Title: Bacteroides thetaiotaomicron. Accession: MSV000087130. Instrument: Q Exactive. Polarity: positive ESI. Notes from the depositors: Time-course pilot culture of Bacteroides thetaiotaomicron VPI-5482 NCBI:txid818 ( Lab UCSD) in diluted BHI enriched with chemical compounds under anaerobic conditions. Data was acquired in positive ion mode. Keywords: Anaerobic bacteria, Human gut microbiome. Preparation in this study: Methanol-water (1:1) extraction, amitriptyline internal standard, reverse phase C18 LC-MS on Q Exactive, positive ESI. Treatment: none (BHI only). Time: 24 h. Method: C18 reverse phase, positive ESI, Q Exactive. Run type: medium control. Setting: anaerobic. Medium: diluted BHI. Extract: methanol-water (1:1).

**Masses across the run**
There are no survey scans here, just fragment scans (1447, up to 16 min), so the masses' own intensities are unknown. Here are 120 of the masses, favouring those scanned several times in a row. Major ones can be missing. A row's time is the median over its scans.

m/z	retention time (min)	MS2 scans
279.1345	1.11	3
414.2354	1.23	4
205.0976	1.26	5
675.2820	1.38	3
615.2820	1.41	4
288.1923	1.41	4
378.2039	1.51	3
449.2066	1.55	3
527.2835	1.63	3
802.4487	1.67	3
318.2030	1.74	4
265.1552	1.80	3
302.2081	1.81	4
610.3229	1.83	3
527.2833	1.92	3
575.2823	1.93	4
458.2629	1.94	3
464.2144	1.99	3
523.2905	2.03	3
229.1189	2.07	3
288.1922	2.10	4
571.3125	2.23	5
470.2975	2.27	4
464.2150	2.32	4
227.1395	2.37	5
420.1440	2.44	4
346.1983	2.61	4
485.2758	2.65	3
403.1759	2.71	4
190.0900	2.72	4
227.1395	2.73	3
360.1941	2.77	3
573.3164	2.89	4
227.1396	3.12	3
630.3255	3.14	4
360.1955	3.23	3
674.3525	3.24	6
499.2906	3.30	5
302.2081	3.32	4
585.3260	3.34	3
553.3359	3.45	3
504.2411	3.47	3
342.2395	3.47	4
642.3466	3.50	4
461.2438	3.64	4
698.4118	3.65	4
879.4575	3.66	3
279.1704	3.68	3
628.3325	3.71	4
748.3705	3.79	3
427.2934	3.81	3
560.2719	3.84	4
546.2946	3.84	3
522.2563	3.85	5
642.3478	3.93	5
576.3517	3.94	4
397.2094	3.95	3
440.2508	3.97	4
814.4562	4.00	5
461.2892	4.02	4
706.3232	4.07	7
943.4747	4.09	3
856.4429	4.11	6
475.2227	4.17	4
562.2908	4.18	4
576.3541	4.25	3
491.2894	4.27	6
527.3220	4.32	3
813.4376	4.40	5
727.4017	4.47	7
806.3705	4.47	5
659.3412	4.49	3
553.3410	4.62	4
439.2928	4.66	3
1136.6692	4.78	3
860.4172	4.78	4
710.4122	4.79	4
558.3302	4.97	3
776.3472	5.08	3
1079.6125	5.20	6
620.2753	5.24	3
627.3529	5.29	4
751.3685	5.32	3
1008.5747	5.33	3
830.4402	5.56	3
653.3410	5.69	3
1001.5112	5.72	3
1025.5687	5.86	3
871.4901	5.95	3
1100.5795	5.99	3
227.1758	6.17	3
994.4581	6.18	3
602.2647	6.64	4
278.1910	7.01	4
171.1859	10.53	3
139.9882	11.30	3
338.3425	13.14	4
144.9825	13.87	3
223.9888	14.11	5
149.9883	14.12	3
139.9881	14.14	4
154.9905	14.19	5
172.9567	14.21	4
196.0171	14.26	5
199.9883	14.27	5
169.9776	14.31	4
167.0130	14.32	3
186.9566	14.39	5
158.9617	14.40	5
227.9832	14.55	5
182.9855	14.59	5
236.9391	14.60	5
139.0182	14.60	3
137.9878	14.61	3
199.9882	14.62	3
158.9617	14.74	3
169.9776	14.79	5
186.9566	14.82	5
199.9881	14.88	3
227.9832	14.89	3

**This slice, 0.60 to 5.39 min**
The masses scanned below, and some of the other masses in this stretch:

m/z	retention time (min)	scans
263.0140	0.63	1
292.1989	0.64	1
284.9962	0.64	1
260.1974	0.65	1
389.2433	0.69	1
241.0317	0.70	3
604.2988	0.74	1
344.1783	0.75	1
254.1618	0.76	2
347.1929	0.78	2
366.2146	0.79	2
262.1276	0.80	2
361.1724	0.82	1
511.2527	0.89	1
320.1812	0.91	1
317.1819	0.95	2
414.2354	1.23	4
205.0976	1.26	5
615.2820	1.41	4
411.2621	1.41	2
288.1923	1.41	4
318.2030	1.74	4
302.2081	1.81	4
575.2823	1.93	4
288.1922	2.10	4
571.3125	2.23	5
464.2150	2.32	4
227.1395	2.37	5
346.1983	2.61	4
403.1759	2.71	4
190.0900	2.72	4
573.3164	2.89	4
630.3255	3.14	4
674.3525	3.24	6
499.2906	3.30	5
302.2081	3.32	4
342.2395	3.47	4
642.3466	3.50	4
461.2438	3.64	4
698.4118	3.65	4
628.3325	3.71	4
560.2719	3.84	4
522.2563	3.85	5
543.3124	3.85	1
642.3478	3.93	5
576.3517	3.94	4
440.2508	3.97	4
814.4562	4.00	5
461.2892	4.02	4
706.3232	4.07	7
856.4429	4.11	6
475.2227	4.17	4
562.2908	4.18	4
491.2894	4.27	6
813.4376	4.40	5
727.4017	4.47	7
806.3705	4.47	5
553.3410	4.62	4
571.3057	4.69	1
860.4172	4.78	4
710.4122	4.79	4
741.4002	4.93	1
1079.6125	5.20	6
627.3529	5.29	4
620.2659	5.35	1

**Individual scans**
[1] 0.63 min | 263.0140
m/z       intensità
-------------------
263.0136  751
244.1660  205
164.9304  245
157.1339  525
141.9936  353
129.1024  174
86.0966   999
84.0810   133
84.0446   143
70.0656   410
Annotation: Likely Cystine, NC(CSSCC(N)C(=O)O)C(=O)O (C6H12N2O4S2, [M+Na]+). Class: Carboxylic acids and derivatives.
Structure candidates for C6H12N2O4S2 [M+Na]+, most likely first:
Cystine, NC(CSSCC(N)C(=O)O)C(=O)O: 77%
something else: 23%
Peak assignments:
70.0656: C4H8N+
84.0446: C4H6NO+
84.0810: C5H10N+
86.0966: C5H12N+
141.9936: C3H5NNaO2S+
263.0136: C6H12N2NaO4S2+ precursor

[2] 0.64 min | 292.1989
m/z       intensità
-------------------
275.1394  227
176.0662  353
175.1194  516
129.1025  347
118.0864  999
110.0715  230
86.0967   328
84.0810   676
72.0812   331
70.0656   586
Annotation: Best ion formula, uncertain: C11H26N5O4+. This ion alone may not settle the call.
Peak assignments:
70.0656: C4H8N+
72.0812: C4H10N+
84.0810: C5H10N+
86.0967: C5H12N+
110.0715: C5H8N3+
118.0864: C5H12NO2+
129.1025: C6H13N2O+
175.1194: C6H15N4O2+
176.0662: C5H10N3O4+

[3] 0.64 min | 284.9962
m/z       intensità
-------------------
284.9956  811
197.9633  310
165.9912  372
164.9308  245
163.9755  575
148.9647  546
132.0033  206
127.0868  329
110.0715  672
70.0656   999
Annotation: Elutes with scan 1, and together they fit one molecule, C6H12N2O4S2, as [M+Na]+ there and [M+2Na-H]+ here. Going by this scan only: Fragments with one fitting formula: 70.0656 C4H8N+. Commonly read as 70.0656 (proline immonium), though other structures fit. No formula scored well. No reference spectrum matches.

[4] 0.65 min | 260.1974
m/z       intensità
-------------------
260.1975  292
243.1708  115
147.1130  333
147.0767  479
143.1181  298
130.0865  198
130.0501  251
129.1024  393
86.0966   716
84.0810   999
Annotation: Ion C12H26N3O3+, likely [M+H]+ of C12H25N3O3; structure open.
Structure candidates for C12H25N3O3 [M+H]+, most likely first:
Lysyl-Isoleucine, CCC(C)C(NC(=O)C(N)CCCCN)C(=O)O: 9%
isoleucyl-lysine, CCC(C)C(N)C(=O)NC(CCCCN)C(=O)O: 5%
H-Lys-Leu-OH, CC(C)CC(NC(=O)C(N)CCCCN)C(=O)O: 5%
6-amino-2-(2-aminohexanoylamino)hexanoic acid, CCCCC(N)C(=O)NC(CCCCN)C(=O)O: 3%
something else: 78%
Peak assignments:
84.0810: C5H10N+
86.0966: C5H12N+
129.1024: C6H13N2O+
130.0501: C5H8NO3+
130.0865: C6H12NO2+
143.1181: C7H15N2O+
147.0767: C5H11N2O3+
147.1130: C6H15N2O2+
243.1708: C12H23N2O3+ (loss of NH3)
260.1975: C12H26N3O3+ precursor

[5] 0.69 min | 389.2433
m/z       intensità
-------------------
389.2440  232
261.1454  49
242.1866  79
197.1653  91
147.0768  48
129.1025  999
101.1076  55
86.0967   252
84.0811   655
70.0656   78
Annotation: Candidate ion formulas, none certain: C22H33N2O4+, score 0.81. If right, neutral C22H32N2O4, [M+H]+. Under C22H33N2O4+: assigned product ions: 197.1653 C11H21N2O+, 147.0768 C5H11N2O3+, 129.1025 C6H13N2O+, 101.1076 C5H13N2+, 86.0967 C5H12N+, 84.0811 C5H10N+, 70.0656 C4H8N+. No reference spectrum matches.

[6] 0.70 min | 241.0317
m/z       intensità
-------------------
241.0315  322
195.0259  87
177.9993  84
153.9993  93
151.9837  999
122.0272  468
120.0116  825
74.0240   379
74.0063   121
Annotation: Elutes with scan 1, and together they fit one molecule, C6H12N2O4S2, as [M+Na]+ there and [M+H]+ here. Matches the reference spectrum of Cystine. Formula C6H12N2O4S2, ion [M+H]+, structure NC(CSSCC(N)C(=O)O)C(=O)O.
Peak assignments:
74.0063: C2H4NS+
74.0240: C2H4NO2+
120.0116: C3H6NO2S+
122.0272: C3H8NO2S+
151.9837: C3H6NO2S2+ (loss of C3H7NO2)
153.9993: C3H8NO2S2+ (loss of C3H5NO2)
177.9993: C5H8NO2S2+ (loss of CH5NO2)
195.0259: C5H11N2O2S2+ (loss of CH2O2)
241.0315: C6H13N2O4S2+ precursor

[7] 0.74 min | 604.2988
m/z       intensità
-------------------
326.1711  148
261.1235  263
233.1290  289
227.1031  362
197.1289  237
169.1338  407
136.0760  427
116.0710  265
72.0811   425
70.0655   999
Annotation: Likely beta-casochemotide-1, CC(C)C(NC(=O)C1CCCN1C(=O)C(N)Cc1ccc(O)cc1)C(=O)NC(CCC(=O)O)C(=O)N1CCCC1C(=O)O or a close isomer (C29H41N5O9, [M+H]+).
Peak assignments:
70.0655: C4H8N+
72.0811: C4H10N+
116.0710: C5H10NO2+
136.0760: C8H10NO+
169.1338: C9H17N2O+
197.1289: C10H17N2O2+
227.1031: C10H15N2O4+
233.1290: C13H17N2O2+
261.1235: C14H17N2O3+
326.1711: C15H24N3O5+

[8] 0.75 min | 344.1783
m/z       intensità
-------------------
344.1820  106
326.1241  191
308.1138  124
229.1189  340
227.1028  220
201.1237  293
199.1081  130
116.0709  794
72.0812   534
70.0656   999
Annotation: Fragments with one fitting formula: 116.0709 C5H10NO2+, 72.0812 C4H10N+, 70.0656 C4H8N+. Commonly read as 70.0656 (proline immonium), though other structures fit. No formula scored well. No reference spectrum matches.

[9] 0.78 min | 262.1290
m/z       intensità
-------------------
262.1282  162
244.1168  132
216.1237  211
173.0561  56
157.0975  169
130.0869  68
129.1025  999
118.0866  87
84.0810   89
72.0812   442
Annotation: Ion formula C11H20NO6+; adduct and structure open. This ion alone may not settle the call. Some main peaks are unassigned, so the spectrum may be mixed.

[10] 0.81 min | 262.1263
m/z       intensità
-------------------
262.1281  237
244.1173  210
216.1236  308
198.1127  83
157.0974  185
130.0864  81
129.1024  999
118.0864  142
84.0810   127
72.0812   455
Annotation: Fragments with one fitting formula: 157.0974 C7H13N2O2+, 129.1024 C6H13N2O+, 118.0864 C5H12NO2+, 84.0810 C5H10N+, 72.0812 C4H10N+. No formula scored well. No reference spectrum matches.

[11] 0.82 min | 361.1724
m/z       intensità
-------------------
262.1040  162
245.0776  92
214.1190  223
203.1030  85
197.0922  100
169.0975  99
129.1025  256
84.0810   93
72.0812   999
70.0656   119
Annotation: [M+H]+ of C14H24N4O7; a weak lead is Val-Asn-Glu, CC(C)C(N)C(=O)NC(CC(N)=O)C(=O)NC(CCC(=O)O)C(=O)O or something close to it.
Peak assignments:
70.0656: C4H8N+
72.0812: C4H10N+
84.0810: C5H10N+
129.1025: C6H13N2O+
169.0975: C8H13N2O2+
197.0922: C9H13N2O3+
203.1030: C8H15N2O4+
214.1190: C9H16N3O3+
245.0776: C9H13N2O6+
262.1040: C9H16N3O6+ (loss of C5H9NO)

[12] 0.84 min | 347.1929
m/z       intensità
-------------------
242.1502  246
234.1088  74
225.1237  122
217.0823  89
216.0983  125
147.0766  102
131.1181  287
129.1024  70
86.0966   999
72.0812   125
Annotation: [M+H]+ of C14H26N4O6; a weak lead is Ile-Gln-Ser, CCC(C)C(N)C(=O)NC(CCC(N)=O)C(=O)NC(CO)C(=O)O or something close to it.
Structure candidates for C14H26N4O6 [M+H]+, most likely first:
Ile-Gln-Ser, CCC(C)C(N)C(=O)NC(CCC(N)=O)C(=O)NC(CO)C(=O)O: 20%
Leu-Gln-Ser, CC(C)CC(N)C(=O)NC(CCC(N)=O)C(=O)NC(CO)C(=O)O: 12%
something else: 68%
Peak assignments:
72.0812: C4H10N+
86.0966: C5H12N+
129.1024: C6H13N2O+
131.1181: C6H15N2O+
147.0766: C5H11N2O3+
216.0983: C8H14N3O4+
217.0823: C8H13N2O5+
225.1237: C11H17N2O3+
234.1088: C8H16N3O5+
242.1502: C11H20N3O3+

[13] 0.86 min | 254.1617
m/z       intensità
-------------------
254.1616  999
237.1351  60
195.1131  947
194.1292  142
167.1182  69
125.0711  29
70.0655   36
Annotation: [M+H]+ of C11H19N5O2; a weak lead is Verpacamide A, NC(N)=NCCCC1NC(=O)C2CCCN2C1=O or something close to it. Class: Carboxylic acids and derivatives.
Peak assignments:
167.1182: C9H15N2O+ (loss of C2H5N3O)
194.1292: C10H16N3O+ (loss of CH4N2O)
195.1131: C10H15N2O2+ (loss of CH5N3)
237.1351: C11H17N4O2+ (loss of NH3)
254.1616: C11H20N5O2+ precursor

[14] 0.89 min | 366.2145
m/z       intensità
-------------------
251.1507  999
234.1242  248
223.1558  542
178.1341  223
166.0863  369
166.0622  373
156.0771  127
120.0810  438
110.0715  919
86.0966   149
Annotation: Ion C17H28N5O4+, likely [M+H]+ of C17H27N5O4; structure open.
Structure candidates for C17H27N5O4 [M+H]+, most likely first:
CCC(C)C(NC(=O)C(N)Cc1cnc[nH]1)C(=O)N1CCCC1C(=O)O: 17%
CC(C)CC(NC(=O)C(N)Cc1cnc[nH]1)C(=O)N1CCCC1C(=O)O: 16%
something else: 67%
Peak assignments:
86.0966: C5H12N+
110.0715: C5H8N3+
120.0810: C8H10N+
156.0771: C6H10N3O2+
166.0622: C7H8N3O2+
166.0863: C9H12NO2+
178.1341: C10H16N3+
223.1558: C11H19N4O+
234.1242: C12H16N3O2+
251.1507: C12H19N4O2+

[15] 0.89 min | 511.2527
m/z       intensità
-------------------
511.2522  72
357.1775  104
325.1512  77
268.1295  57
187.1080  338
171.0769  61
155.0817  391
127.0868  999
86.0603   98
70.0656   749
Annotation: [M+H]+ of C22H34N6O8; a weak lead is CC(NC(=O)C1CCCN1C(=O)CNC(=O)C1CC(O)CN1C(=O)C1CCCN1C(=O)CN)C(=O)O or something close to it. Class: Polypeptides.
Peak assignments:
70.0656: C4H8N+
86.0603: C4H8NO+
127.0868: C6H11N2O+
155.0817: C7H11N2O2+
171.0769: C7H11N2O3+
187.1080: C8H15N2O3+
268.1295: C12H18N3O4+
325.1512: C14H21N4O5+
357.1775: C15H25N4O6+
511.2522: C22H35N6O8+ precursor

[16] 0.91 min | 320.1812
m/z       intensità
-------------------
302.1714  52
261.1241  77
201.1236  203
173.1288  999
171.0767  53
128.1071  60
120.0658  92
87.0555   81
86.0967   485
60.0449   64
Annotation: Ion C13H26N3O6+, likely [M+H]+ of C13H25N3O6; structure open.
Peak assignments:
60.0449: C2H6NO+
86.0967: C5H12N+
87.0555: C3H7N2O+
120.0658: C4H10NO3+
128.1071: C7H14NO+
171.0767: C7H11N2O3+
173.1288: C8H17N2O2+
201.1236: C9H17N2O3+
302.1714: C13H24N3O5+ (loss of H2O)

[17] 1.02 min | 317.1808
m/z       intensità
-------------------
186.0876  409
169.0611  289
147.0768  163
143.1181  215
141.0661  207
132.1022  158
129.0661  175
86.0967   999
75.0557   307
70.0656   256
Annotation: Fragments with one fitting formula: 169.0611 C7H9N2O3+, 147.0768 C5H11N2O3+, 143.1181 C7H15N2O+, 141.0661 C6H9N2O2+, 132.1022 C6H14NO2+, 129.0661 C5H9N2O2+, 86.0967 C5H12N+, 75.0557 C2H7N2O+, 70.0656 C4H8N+. Commonly read as 86.0967 (leucine or isoleucine immonium), 70.0656 (proline immonium), though other structures fit. No formula scored well. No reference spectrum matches.

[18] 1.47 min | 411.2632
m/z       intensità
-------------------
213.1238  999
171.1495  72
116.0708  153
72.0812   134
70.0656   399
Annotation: Likely CC(C)C(N)C(=O)NC(C(=O)N1CCCC1C(=O)N1CCCC1C(=O)O)C(C)C or a close isomer (C20H34N4O5, [M+H]+).
Peak assignments:
70.0656: C4H8N+
72.0812: C4H10N+
116.0708: C5H10NO2+
171.1495: C9H19N2O+
213.1238: C10H17N2O3+

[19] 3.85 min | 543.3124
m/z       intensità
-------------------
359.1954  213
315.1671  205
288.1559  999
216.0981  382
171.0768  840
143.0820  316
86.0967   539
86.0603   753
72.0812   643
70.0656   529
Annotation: Fragments with one fitting formula: 171.0768 C7H11N2O3+, 143.0820 C6H11N2O2+, 86.0967 C5H12N+, 86.0603 C4H8NO+, 72.0812 C4H10N+, 70.0656 C4H8N+. Commonly read as 86.0967 (leucine or isoleucine immonium), 70.0656 (proline immonium), though other structures fit. No formula scored well. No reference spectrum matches.

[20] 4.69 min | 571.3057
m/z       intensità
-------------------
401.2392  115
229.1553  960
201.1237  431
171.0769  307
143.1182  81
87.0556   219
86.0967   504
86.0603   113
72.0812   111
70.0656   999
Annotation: Fragments with one fitting formula: 171.0769 C7H11N2O3+, 143.1182 C7H15N2O+, 87.0556 C3H7N2O+, 86.0967 C5H12N+, 86.0603 C4H8NO+, 72.0812 C4H10N+, 70.0656 C4H8N+. Commonly read as 86.0967 (leucine or isoleucine immonium), 70.0656 (proline immonium), though other structures fit. Candidate ion formulas, none certain: C28H47N2O8S+, score 0.28. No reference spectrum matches.

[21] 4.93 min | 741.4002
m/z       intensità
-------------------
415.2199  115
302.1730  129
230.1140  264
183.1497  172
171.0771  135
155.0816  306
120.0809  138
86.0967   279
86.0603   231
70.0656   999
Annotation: Fragments with one fitting formula: 171.0771 C7H11N2O3+, 155.0816 C7H11N2O2+, 120.0809 C8H10N+, 86.0967 C5H12N+, 86.0603 C4H8NO+, 70.0656 C4H8N+. Commonly read as 86.0967 (leucine or isoleucine immonium), 70.0656 (proline immonium), though other structures fit. No formula scored well. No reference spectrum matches.

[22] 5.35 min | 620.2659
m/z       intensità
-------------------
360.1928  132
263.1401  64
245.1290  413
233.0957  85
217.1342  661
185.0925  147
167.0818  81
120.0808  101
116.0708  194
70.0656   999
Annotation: Fragments with one fitting formula: 167.0818 C8H11N2O2+, 120.0808 C8H10N+, 116.0708 C5H10NO2+, 70.0656 C4H8N+. Commonly read as 70.0656 (proline immonium), though other structures fit. No formula scored well. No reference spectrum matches.

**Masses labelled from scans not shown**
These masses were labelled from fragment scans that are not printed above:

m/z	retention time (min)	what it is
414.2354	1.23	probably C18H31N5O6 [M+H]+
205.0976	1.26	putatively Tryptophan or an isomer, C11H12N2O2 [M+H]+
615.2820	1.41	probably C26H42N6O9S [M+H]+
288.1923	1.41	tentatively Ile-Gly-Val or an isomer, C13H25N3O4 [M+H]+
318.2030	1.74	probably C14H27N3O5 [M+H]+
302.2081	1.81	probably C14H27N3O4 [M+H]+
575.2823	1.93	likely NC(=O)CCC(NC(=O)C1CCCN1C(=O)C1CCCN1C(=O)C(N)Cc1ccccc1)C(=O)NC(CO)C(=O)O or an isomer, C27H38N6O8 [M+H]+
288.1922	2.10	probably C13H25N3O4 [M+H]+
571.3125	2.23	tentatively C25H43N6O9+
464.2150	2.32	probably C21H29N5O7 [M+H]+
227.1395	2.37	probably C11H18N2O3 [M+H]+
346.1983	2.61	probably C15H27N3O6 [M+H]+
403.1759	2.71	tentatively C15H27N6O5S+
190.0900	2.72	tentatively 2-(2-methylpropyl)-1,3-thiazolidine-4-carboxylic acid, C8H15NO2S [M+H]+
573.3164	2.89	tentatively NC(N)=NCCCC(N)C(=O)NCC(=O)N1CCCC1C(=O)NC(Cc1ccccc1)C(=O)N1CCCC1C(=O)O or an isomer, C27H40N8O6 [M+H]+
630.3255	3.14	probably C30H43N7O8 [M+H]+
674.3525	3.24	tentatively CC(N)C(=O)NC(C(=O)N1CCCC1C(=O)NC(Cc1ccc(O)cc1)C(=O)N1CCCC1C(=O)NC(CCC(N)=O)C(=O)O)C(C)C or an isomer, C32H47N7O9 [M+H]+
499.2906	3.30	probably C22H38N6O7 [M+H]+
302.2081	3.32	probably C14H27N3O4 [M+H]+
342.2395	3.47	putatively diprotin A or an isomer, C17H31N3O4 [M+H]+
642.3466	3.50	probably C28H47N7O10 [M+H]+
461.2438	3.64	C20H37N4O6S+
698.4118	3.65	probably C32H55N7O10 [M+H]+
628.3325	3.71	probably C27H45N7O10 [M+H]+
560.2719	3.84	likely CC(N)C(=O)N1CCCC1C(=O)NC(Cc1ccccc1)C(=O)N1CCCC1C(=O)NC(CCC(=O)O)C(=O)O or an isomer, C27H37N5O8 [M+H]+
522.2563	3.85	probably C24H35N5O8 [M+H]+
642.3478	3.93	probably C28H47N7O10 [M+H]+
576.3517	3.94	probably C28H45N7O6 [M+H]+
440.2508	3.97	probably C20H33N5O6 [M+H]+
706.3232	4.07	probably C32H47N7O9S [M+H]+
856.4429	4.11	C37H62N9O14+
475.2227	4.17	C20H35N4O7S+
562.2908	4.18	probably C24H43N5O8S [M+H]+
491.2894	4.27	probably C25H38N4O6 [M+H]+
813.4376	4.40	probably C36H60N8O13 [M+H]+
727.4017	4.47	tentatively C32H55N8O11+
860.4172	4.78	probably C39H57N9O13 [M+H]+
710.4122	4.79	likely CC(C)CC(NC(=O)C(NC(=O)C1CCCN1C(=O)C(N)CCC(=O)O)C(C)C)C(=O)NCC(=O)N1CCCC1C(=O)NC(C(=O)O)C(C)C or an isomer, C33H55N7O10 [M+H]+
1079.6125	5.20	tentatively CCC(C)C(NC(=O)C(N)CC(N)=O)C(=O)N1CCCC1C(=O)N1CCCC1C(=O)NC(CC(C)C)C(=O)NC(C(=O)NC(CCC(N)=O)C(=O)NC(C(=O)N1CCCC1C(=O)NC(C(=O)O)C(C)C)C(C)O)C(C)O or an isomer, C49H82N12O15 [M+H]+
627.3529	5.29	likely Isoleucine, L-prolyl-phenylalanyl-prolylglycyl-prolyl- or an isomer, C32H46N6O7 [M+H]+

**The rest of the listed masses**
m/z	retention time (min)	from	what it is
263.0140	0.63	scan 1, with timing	probably [M+Na]+ of the molecule that gives 241.0317 (putatively Cystine)
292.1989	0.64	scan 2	tentatively C11H26N5O4+
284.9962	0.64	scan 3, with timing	probably [M+2Na-H]+ of the molecule that gives 241.0317 (putatively Cystine)
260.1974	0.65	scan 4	probably C12H25N3O3 [M+H]+
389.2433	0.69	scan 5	no label
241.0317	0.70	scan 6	putatively Cystine, C6H12N2O4S2 [M+H]+
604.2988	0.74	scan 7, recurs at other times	likely beta-casochemotide-1 or an isomer, C29H41N5O9 [M+H]+ (perhaps background, or a peak's tail)
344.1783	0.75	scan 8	no label
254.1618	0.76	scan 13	tentatively Verpacamide A or an isomer, C11H19N5O2 [M+H]+
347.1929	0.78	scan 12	tentatively Ile-Gln-Ser or an isomer, C14H26N4O6 [M+H]+
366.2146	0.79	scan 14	probably C17H27N5O4 [M+H]+
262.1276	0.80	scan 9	probably C11H20NO6+ (the spectrum may be mixed)
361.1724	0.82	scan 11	tentatively Val-Asn-Glu or an isomer, C14H24N4O7 [M+H]+
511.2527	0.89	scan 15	tentatively CC(NC(=O)C1CCCN1C(=O)CNC(=O)C1CC(O)CN1C(=O)C1CCCN1C(=O)CN)C(=O)O or an isomer, C22H34N6O8 [M+H]+
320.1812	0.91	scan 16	probably C13H25N3O6 [M+H]+
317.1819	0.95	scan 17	no label
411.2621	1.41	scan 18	likely CC(C)C(N)C(=O)NC(C(=O)N1CCCC1C(=O)N1CCCC1C(=O)O)C(C)C or an isomer, C20H34N4O5 [M+H]+
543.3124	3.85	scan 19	no label
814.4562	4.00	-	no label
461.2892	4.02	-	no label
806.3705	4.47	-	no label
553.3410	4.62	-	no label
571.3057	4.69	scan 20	no label
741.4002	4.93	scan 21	no label
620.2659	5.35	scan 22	no label

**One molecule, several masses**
- At 0.70 min, 3 masses probably come from one molecule, putatively Cystine (C6H12N2O4S2): 241.0317 [M+H]+, 263.0140 [M+Na]+ and 284.9962 [M+2Na-H]+.